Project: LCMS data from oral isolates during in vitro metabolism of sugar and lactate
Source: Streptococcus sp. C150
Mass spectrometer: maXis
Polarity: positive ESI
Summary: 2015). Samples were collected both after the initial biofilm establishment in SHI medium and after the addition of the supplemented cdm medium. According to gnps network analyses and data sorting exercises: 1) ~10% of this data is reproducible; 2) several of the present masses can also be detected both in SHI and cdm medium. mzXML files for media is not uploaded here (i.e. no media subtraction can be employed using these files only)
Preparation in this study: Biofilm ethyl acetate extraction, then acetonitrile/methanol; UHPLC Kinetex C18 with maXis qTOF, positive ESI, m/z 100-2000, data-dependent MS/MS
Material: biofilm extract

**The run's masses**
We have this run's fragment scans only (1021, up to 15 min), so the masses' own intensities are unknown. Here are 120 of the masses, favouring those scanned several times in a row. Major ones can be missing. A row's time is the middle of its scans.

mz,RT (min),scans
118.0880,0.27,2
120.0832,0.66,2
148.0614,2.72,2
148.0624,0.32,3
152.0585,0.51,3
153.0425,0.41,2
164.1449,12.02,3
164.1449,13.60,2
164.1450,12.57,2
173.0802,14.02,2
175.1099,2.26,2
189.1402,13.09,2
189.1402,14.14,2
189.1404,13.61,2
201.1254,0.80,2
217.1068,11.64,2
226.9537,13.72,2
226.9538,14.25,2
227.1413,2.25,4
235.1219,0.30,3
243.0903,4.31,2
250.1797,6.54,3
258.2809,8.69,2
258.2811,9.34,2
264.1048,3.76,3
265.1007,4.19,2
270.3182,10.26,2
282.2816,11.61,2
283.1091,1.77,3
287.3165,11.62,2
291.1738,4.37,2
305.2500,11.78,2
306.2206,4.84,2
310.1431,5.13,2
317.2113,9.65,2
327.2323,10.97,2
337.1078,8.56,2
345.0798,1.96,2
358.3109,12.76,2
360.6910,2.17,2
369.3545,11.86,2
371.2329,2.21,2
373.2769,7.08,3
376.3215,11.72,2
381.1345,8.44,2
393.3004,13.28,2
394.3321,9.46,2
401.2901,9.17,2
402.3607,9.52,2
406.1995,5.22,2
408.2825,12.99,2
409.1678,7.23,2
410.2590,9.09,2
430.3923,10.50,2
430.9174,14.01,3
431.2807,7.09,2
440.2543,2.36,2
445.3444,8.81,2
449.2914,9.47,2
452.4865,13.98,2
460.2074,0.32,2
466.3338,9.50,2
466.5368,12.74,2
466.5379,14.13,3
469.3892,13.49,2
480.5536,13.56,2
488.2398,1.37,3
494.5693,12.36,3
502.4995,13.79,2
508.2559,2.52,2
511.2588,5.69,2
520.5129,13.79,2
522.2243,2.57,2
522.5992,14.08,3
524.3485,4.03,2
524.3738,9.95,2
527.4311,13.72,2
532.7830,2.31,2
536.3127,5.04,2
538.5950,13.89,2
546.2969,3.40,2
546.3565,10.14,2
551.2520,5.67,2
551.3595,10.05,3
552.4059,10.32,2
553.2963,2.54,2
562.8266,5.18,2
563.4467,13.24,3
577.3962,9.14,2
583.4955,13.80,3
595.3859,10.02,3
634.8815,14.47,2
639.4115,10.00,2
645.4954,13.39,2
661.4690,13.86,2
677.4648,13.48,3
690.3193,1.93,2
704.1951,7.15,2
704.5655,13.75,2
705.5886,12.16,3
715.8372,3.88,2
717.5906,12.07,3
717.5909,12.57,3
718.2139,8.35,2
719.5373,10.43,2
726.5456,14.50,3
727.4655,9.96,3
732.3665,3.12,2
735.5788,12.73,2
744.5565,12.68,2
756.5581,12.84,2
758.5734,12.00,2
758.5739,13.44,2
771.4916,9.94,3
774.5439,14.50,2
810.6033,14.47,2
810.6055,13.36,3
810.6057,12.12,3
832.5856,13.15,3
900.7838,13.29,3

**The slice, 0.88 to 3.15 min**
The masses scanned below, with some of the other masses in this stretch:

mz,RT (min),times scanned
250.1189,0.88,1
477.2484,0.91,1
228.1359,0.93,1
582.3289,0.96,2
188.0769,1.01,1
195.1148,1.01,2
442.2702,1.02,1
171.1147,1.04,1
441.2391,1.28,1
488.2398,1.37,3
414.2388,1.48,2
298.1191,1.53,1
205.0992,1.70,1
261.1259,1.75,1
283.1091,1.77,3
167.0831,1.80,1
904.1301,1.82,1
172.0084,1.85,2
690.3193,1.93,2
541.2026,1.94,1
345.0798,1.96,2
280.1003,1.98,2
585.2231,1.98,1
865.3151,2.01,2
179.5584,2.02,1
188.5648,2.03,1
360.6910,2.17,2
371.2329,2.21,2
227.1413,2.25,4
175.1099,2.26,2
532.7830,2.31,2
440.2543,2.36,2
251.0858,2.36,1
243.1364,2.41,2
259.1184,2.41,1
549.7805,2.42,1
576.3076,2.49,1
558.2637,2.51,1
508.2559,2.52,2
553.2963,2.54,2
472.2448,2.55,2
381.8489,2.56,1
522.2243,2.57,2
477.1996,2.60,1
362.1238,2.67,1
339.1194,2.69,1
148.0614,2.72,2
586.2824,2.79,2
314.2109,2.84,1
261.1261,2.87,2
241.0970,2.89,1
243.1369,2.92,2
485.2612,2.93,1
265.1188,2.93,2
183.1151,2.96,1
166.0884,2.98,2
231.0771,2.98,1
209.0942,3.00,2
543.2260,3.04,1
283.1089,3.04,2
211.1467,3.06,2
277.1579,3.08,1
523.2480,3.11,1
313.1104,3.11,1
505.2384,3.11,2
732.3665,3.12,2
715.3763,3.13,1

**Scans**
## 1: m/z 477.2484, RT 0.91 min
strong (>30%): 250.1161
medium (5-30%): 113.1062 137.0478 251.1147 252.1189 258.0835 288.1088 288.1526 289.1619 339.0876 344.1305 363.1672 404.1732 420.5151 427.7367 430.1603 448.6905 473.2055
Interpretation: Ion formula probably C20H34N6NaO6+. This ion alone may not settle the call. Confidence 0.74.
Assigned peaks:
- 113.1062 C6H13N2+
- 288.1088 C11H15N5NaO3+
- 344.1305 C14H19N5NaO4+

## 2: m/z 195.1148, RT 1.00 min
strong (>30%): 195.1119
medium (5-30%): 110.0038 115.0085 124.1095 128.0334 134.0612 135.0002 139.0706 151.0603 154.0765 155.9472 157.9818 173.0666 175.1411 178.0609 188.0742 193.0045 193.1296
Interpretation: Ion formula probably C10H15N2O2+. This scan alone may not settle the call. Much of the strong signal is not assigned to this ion.

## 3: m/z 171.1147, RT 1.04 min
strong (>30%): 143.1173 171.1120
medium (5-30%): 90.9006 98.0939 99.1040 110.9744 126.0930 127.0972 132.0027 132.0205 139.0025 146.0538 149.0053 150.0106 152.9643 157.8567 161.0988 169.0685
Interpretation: Ion formula probably C8H15N2O2+. This scan alone may not settle the call. Much of the strong signal is not assigned to this ion.

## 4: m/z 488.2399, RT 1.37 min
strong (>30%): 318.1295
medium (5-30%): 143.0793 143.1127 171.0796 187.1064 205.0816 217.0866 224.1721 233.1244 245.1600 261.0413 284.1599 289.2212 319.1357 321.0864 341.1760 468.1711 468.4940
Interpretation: [M+H]+ of C24H33N5O4S; a weak lead is Cc1ncsc1-c1ccc(CNC(=O)C2CC(O)CN2C(=O)C(NC(=O)CN)C(C)(C)C)cc1 or something close to it. This scan alone may not settle the call. Confidence 0.58.
Assigned peaks:
- 171.0796 C12H11O+
- 187.1064 C8H15N2O3+
- 224.1721 C7H22N5O3+
- 233.1244 C8H17N4O4+
- 245.1600 C10H21N4O3+
- 321.0864 C15H17N2O4S+

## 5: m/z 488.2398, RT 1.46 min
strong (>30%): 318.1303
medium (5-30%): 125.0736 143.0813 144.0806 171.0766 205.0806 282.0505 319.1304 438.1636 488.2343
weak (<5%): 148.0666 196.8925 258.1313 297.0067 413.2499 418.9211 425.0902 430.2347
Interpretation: [M+H]+ of C24H33N5O4S; a weak lead is Cc1ncsc1-c1ccc(CNC(=O)C2CC(O)CN2C(=O)C(NC(=O)CN)C(C)(C)C)cc1 or something close to it. This scan alone may not settle the call. Confidence 0.54.
Assigned peaks:
- 143.0813 C6H11N2O2+
- 144.0806 C10H10N+
- 171.0766 C7H11N2O3+
- 205.0806 C11H13N2S+
- 258.1313 C16H20NS+
- 318.1303 C21H20NS+
- 319.1304 C21H19O3+
- 413.2499 C23H33N4O3+
- 488.2343 precursor

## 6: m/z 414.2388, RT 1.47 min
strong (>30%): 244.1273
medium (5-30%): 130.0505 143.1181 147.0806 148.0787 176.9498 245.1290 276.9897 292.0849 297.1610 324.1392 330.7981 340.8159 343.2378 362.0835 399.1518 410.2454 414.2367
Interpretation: Likely formula C18H31N5O6 ([M+H]+, ion C18H32N5O6+). This scan alone may not settle the call. Confidence 0.78.
Assigned peaks:
- 130.0505 C5H8NO3+
- 143.1181 C7H15N2O+
- 147.0806 C10H11O+
- 414.2367 precursor
Chance of each structure for C18H31N5O6 [M+H]+:
- CCC(C)C(NC(=O)CN)C(=O)N1CCCC1C(=O)NC(CCC(N)=O)C(=O)O (in silico) 0.08
- CC(C)CC(NC(=O)CN)C(=O)N1CCCC1C(=O)NC(CCC(N)=O)C(=O)O (in silico) 0.04
- none of these 0.88

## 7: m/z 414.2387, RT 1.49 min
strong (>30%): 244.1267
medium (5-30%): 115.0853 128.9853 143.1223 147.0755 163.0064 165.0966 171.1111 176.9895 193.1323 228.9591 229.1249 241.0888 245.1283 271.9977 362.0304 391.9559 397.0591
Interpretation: Ion formula probably C18H32N5O6+. This scan alone may not settle the call. Confidence 0.72.
Assigned peaks:
- 115.0853 C5H11N2O+
- 147.0755 C5H11N2O3+
- 165.0966 C4H13N4O3+
- 193.1323 C11H17N2O+
Chance of each structure for C18H31N5O6 [M+H]+:
- CCC(C)C(NC(=O)CN)C(=O)N1CCCC1C(=O)NC(CCC(N)=O)C(=O)O (in silico) 0.07
- CC(C)CC(NC(=O)CN)C(=O)N1CCCC1C(=O)NC(CCC(N)=O)C(=O)O (in silico) 0.03
- none of these 0.90

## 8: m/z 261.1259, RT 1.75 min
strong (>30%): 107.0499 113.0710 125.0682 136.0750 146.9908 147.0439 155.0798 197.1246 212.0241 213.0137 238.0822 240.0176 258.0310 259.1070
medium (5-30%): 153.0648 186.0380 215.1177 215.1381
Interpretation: [M+H]+ of C14H16N2O3; a weak lead is cyclo(tyrosyl-prolyl), O=C1NC(Cc2ccc(O)cc2)C(=O)N2CCCC12 or something close to it.

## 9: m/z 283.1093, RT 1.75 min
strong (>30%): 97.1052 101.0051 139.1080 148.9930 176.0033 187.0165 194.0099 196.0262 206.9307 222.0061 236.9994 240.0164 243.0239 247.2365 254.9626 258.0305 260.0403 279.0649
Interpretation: Elutes with scan 8, and together they fit one molecule, C14H16N2O3, as [M+H]+ there and [M+Na]+ here. So this ion is probably C14H16N2NaO3+.

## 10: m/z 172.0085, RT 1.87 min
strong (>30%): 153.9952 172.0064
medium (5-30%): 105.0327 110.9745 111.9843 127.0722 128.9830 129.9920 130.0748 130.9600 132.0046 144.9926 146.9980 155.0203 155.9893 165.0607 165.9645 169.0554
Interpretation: Ion formula probably C6H6NO3S+. This scan alone may not settle the call.

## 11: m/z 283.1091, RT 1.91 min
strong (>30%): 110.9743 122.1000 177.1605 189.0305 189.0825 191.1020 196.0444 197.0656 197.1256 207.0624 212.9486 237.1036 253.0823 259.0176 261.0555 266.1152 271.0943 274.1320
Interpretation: Elutes with scan 8, and the two masses fit one molecule, C14H16N2O3, as [M+H]+ there and [M+Na]+ here. The ion is then C14H16N2NaO3+.

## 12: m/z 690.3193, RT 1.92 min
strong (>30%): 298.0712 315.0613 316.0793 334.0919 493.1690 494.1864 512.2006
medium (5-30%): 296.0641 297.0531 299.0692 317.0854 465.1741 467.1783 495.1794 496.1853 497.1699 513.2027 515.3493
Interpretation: Tentative formulas, best first: C32H52NO13S+ 0.13.

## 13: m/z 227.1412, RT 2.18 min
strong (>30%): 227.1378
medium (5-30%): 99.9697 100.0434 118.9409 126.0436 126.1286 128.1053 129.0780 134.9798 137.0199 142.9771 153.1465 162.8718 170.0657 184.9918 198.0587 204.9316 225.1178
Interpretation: Ion formula probably C11H19N2O3+. This scan alone may not settle the call. Much of the strong signal is not assigned to this ion.

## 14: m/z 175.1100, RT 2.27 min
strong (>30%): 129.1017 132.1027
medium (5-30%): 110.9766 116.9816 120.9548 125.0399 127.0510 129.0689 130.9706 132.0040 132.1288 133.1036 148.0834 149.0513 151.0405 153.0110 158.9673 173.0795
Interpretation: Ion formula probably C7H15N2O3+. This scan alone may not settle the call. Confidence 0.74.
Assigned peaks:
- 127.0510 C5H7N2O2+
- 129.1017 C6H13N2O+
- 132.1027 C6H14NO2+

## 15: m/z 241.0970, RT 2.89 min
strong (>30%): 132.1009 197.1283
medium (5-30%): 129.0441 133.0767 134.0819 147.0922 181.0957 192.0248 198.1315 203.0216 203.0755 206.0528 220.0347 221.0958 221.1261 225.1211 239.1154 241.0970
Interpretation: Ion formula probably C12H14N2NaO2+. This ion alone may not settle the call. Much of the strong signal is not assigned to this ion.

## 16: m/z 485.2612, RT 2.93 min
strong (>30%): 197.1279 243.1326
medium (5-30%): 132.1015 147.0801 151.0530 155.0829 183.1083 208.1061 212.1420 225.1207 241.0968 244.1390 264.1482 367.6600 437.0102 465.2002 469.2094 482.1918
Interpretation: Ion formula probably C22H37N4O8+. This ion alone may not settle the call. Confidence 0.78.
Assigned peaks:
- 132.1015 C6H14NO2+
- 147.0801 C10H11O+
- 151.0530 C12H7+
- 155.0829 C7H11N2O2+
- 183.1083 C4H15N4O4+
- 197.1279 C10H17N2O2+
- 208.1061 C10H14N3O2+
- 212.1420 C15H18N+
- 241.0968 C14H13N2O2+
- 243.1326 C11H19N2O4+
- 264.1482 C17H18N3+

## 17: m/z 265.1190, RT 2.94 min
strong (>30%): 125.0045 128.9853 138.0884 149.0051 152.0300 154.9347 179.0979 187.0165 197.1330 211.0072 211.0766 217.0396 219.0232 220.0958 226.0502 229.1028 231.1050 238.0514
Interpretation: Ion formula probably C11H18N2NaO4+. This ion alone may not settle the call.

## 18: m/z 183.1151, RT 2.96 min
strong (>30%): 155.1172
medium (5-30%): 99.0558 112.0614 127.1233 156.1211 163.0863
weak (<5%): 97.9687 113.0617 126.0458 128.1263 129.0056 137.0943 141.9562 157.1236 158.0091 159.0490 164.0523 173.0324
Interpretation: Ion formula C9H15N2O2+; adduct and structure open. This scan alone may not settle the call. Confidence 0.97.
Assigned peaks:
- 99.0558 C4H7N2O+
- 127.1233 C7H15N2+
- 155.1172 C8H15N2O+

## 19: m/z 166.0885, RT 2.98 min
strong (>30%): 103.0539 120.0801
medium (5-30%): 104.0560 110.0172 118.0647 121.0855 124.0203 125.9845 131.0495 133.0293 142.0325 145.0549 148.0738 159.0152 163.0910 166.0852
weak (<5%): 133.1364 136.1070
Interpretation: Ion formula C9H12NO2+; adduct and structure open. May be an in-source fragment. Confidence 0.99.
Assigned peaks:
- 103.0539 C8H7+
- 118.0647 C8H8N+
- 120.0801 C8H10N+
- 131.0495 C9H7O+
- 148.0738 C9H10NO+
- 166.0852 precursor

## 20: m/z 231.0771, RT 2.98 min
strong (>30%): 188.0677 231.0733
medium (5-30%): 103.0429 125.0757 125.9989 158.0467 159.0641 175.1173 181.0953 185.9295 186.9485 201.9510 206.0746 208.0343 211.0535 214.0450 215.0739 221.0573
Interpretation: Likely N-carbamoylphenylalanine, NC(=O)NC(Cc1ccccc1)C(=O)O (C10H12N2O3, [M+Na]+). Confidence 0.70. Class: Carboxylic acids and derivatives. This ion alone may not settle the call.
Assigned peaks:
- 188.0677 C9H11NNaO2+
- 214.0450 C10H9NNaO3+
- 231.0733 precursor

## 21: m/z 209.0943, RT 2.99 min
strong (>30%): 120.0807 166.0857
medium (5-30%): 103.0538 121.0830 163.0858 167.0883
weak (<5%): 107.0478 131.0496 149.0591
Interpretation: Elutes with scan 20, and the two masses fit one molecule, C10H12N2O3, as [M+Na]+ there and [M+H]+ here. Likely N-carbamoylphenylalanine, NC(=O)NC(Cc1ccccc1)C(=O)O (C10H12N2O3, [M+H]+). Confidence 0.74. Class: Carboxylic acids and derivatives.
Assigned peaks:
- 103.0538 C8H7+
- 120.0807 C8H10N+ phenylalanine immonium
- 131.0496 C9H7O+
- 163.0858 C9H11N2O+
- 166.0857 C9H12NO2+
Chance of each structure for C10H12N2O3 [M+H]+:
- N-carbamoylphenylalanine, NC(=O)NC(Cc1ccccc1)C(=O)O 0.74
- none of these 0.26

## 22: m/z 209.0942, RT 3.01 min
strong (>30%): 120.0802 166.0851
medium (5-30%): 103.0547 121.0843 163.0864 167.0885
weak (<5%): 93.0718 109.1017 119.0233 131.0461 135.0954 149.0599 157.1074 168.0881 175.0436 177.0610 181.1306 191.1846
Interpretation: Appears at about the same time as scan 20, and together they fit one molecule, C10H12N2O3, as [M+Na]+ there and [M+H]+ here. Likely N-carbamoylphenylalanine, NC(=O)NC(Cc1ccccc1)C(=O)O (C10H12N2O3, [M+H]+). Confidence 0.72. Class: Carboxylic acids and derivatives.
Assigned peaks:
- 103.0547 C8H7+
- 120.0802 C8H10N+ phenylalanine immonium
- 149.0599 C9H9O2+
- 163.0864 C9H11N2O+
- 166.0851 C9H12NO2+
Chance of each structure for C10H12N2O3 [M+H]+:
- N-carbamoylphenylalanine, NC(=O)NC(Cc1ccccc1)C(=O)O 0.72
- none of these 0.28

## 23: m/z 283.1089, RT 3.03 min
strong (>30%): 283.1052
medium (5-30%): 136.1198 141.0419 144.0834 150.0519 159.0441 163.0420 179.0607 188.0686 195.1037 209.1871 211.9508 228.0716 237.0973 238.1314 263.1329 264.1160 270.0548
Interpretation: Ion formula probably C16H15N2O3+.

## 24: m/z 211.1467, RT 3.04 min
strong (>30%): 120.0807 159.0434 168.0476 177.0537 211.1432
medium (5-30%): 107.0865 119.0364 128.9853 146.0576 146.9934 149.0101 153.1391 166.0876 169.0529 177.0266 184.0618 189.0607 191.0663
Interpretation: Ion formula probably C11H19N2O2+. This scan alone may not settle the call. Much of the strong signal is not assigned to this ion.

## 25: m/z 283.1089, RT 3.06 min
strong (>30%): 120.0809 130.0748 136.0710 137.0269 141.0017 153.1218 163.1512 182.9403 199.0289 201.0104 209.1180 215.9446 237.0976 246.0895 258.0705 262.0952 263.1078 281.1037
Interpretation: Ion formula probably C16H15N2O3+. This scan alone may not settle the call.

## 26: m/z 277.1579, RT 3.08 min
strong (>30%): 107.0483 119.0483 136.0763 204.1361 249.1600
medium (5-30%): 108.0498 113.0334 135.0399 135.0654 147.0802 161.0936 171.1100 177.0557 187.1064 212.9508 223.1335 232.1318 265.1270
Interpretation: Likely formula C15H20N2O3 ([M+H]+, ion C15H21N2O3+). Confidence 0.80.
Assigned peaks:
- 107.0483 C7H7O+
- 113.0334 C4H5N2O2+
- 119.0483 C8H7O+
- 136.0763 C8H10NO+
- 147.0802 C10H11O+
- 161.0936 C6H13N2O3+
- 177.0557 C10H9O3+
- 187.1064 C8H15N2O3+
- 204.1361 C13H18NO+
- 223.1335 C13H19O3+
- 232.1318 C14H18NO2+
- 249.1600 C14H21N2O2+
Chance of each structure for C15H20N2O3 [M+H]+:
- Cyclo(Tyr-Leu), CC(C)CC1NC(=O)C(Cc2ccc(O)cc2)NC1=O 0.06
- CCC(C)C1NC(=O)C(Cc2ccc(O)cc2)NC1=O 0.05
- none of these 0.89

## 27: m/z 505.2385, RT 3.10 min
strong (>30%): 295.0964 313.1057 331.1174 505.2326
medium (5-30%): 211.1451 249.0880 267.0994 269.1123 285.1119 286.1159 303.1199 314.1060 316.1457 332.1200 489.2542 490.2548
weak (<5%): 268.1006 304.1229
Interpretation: Tentative formulas, best first: C27H38O7P+ 0.08.

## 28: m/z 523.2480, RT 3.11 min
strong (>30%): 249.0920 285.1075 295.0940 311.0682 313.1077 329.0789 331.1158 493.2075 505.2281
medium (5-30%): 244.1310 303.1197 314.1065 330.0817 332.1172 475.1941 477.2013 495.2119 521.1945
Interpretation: Losses from the precursor: C2H4 to 495.2119, C2H6O to 477.2013.

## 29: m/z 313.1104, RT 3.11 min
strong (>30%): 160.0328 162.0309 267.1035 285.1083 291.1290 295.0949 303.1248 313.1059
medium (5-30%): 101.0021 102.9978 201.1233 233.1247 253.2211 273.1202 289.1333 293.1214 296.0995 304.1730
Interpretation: Losses from the precursor: CH2O2 to 267.1035.

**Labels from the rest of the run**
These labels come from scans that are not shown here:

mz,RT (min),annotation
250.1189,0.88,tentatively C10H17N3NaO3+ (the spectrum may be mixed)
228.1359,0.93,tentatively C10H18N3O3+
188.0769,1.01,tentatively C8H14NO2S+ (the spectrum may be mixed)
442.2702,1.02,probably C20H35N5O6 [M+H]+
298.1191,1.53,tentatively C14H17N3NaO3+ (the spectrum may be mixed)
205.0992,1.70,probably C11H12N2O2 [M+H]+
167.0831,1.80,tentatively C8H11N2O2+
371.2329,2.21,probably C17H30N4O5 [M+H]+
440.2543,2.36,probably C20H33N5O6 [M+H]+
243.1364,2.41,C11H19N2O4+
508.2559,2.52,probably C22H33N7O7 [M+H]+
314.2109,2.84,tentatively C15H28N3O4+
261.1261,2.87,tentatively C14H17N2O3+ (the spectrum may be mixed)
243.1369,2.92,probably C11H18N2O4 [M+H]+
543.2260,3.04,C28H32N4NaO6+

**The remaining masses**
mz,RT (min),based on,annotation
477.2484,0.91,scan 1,tentatively C20H34N6NaO6+
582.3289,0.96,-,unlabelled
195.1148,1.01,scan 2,tentatively C10H15N2O2+ (the spectrum may be mixed)
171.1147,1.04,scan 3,tentatively C8H15N2O2+ (the spectrum may be mixed)
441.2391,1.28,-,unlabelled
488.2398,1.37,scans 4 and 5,"tentatively Cc1ncsc1-c1ccc(CNC(=O)C2CC(O)CN2C(=O)C(NC(=O)CN)C(C)(C)C)cc1 or an isomer, C24H33N5O4S [M+H]+"
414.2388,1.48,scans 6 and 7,probably C18H31N5O6 [M+H]+
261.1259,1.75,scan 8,"tentatively cyclo(tyrosyl-prolyl) or an isomer, C14H16N2O3 [M+H]+"
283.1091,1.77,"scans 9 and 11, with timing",probably [M+Na]+ of the molecule that gives 261.1259 (tentatively cyclo(tyrosyl-prolyl) or an isomer)
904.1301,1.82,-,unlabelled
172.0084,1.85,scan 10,tentatively C6H6NO3S+
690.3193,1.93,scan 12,unlabelled
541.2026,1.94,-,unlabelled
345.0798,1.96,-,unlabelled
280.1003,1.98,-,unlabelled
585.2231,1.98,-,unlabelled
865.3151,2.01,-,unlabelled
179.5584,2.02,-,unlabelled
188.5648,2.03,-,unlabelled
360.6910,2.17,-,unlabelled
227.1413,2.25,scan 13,tentatively C11H19N2O3+ (the spectrum may be mixed)
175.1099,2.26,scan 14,tentatively C7H15N2O3+
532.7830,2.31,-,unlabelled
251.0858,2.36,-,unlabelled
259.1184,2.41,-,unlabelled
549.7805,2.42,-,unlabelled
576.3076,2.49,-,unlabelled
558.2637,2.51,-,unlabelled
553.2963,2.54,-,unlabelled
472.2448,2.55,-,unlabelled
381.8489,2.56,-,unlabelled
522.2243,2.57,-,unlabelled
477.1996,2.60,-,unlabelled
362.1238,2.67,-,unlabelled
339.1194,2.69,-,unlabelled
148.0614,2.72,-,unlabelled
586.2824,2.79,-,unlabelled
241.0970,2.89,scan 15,tentatively C12H14N2NaO2+ (the spectrum may be mixed)
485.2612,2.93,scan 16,tentatively C22H37N4O8+
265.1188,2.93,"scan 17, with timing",probably [M+Na]+ of the molecule that gives 243.1369 (C11H18N2O4)
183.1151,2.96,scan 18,probably C9H15N2O2+
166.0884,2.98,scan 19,C9H12NO2+
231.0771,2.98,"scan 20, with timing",probably [M+Na]+ of the molecule that gives 209.0942 (likely N-carbamoylphenylalanine)
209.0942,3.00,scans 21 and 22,"likely N-carbamoylphenylalanine, C10H12N2O3 [M+H]+"
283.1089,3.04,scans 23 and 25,tentatively C16H15N2O3+
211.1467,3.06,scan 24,tentatively C11H19N2O2+ (the spectrum may be mixed)
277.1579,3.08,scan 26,probably C15H20N2O3 [M+H]+
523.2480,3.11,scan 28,unlabelled
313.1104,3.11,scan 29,unlabelled
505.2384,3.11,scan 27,unlabelled
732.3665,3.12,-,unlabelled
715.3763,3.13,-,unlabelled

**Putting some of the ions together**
- At 1.75 min, 2 masses probably come from one molecule, tentatively cyclo(tyrosyl-prolyl) or an isomer (C14H16N2O3): 261.1259 [M+H]+ and 283.1091 [M+Na]+.
- At 2.92 min, 2 masses probably come from one molecule, C11H18N2O4: 243.1369 [M+H]+ and 265.1188 [M+Na]+.
- At 3.00 min, 2 masses probably come from one molecule, likely N-carbamoylphenylalanine (C10H12N2O3): 209.0942 [M+H]+ and 231.0771 [M+Na]+.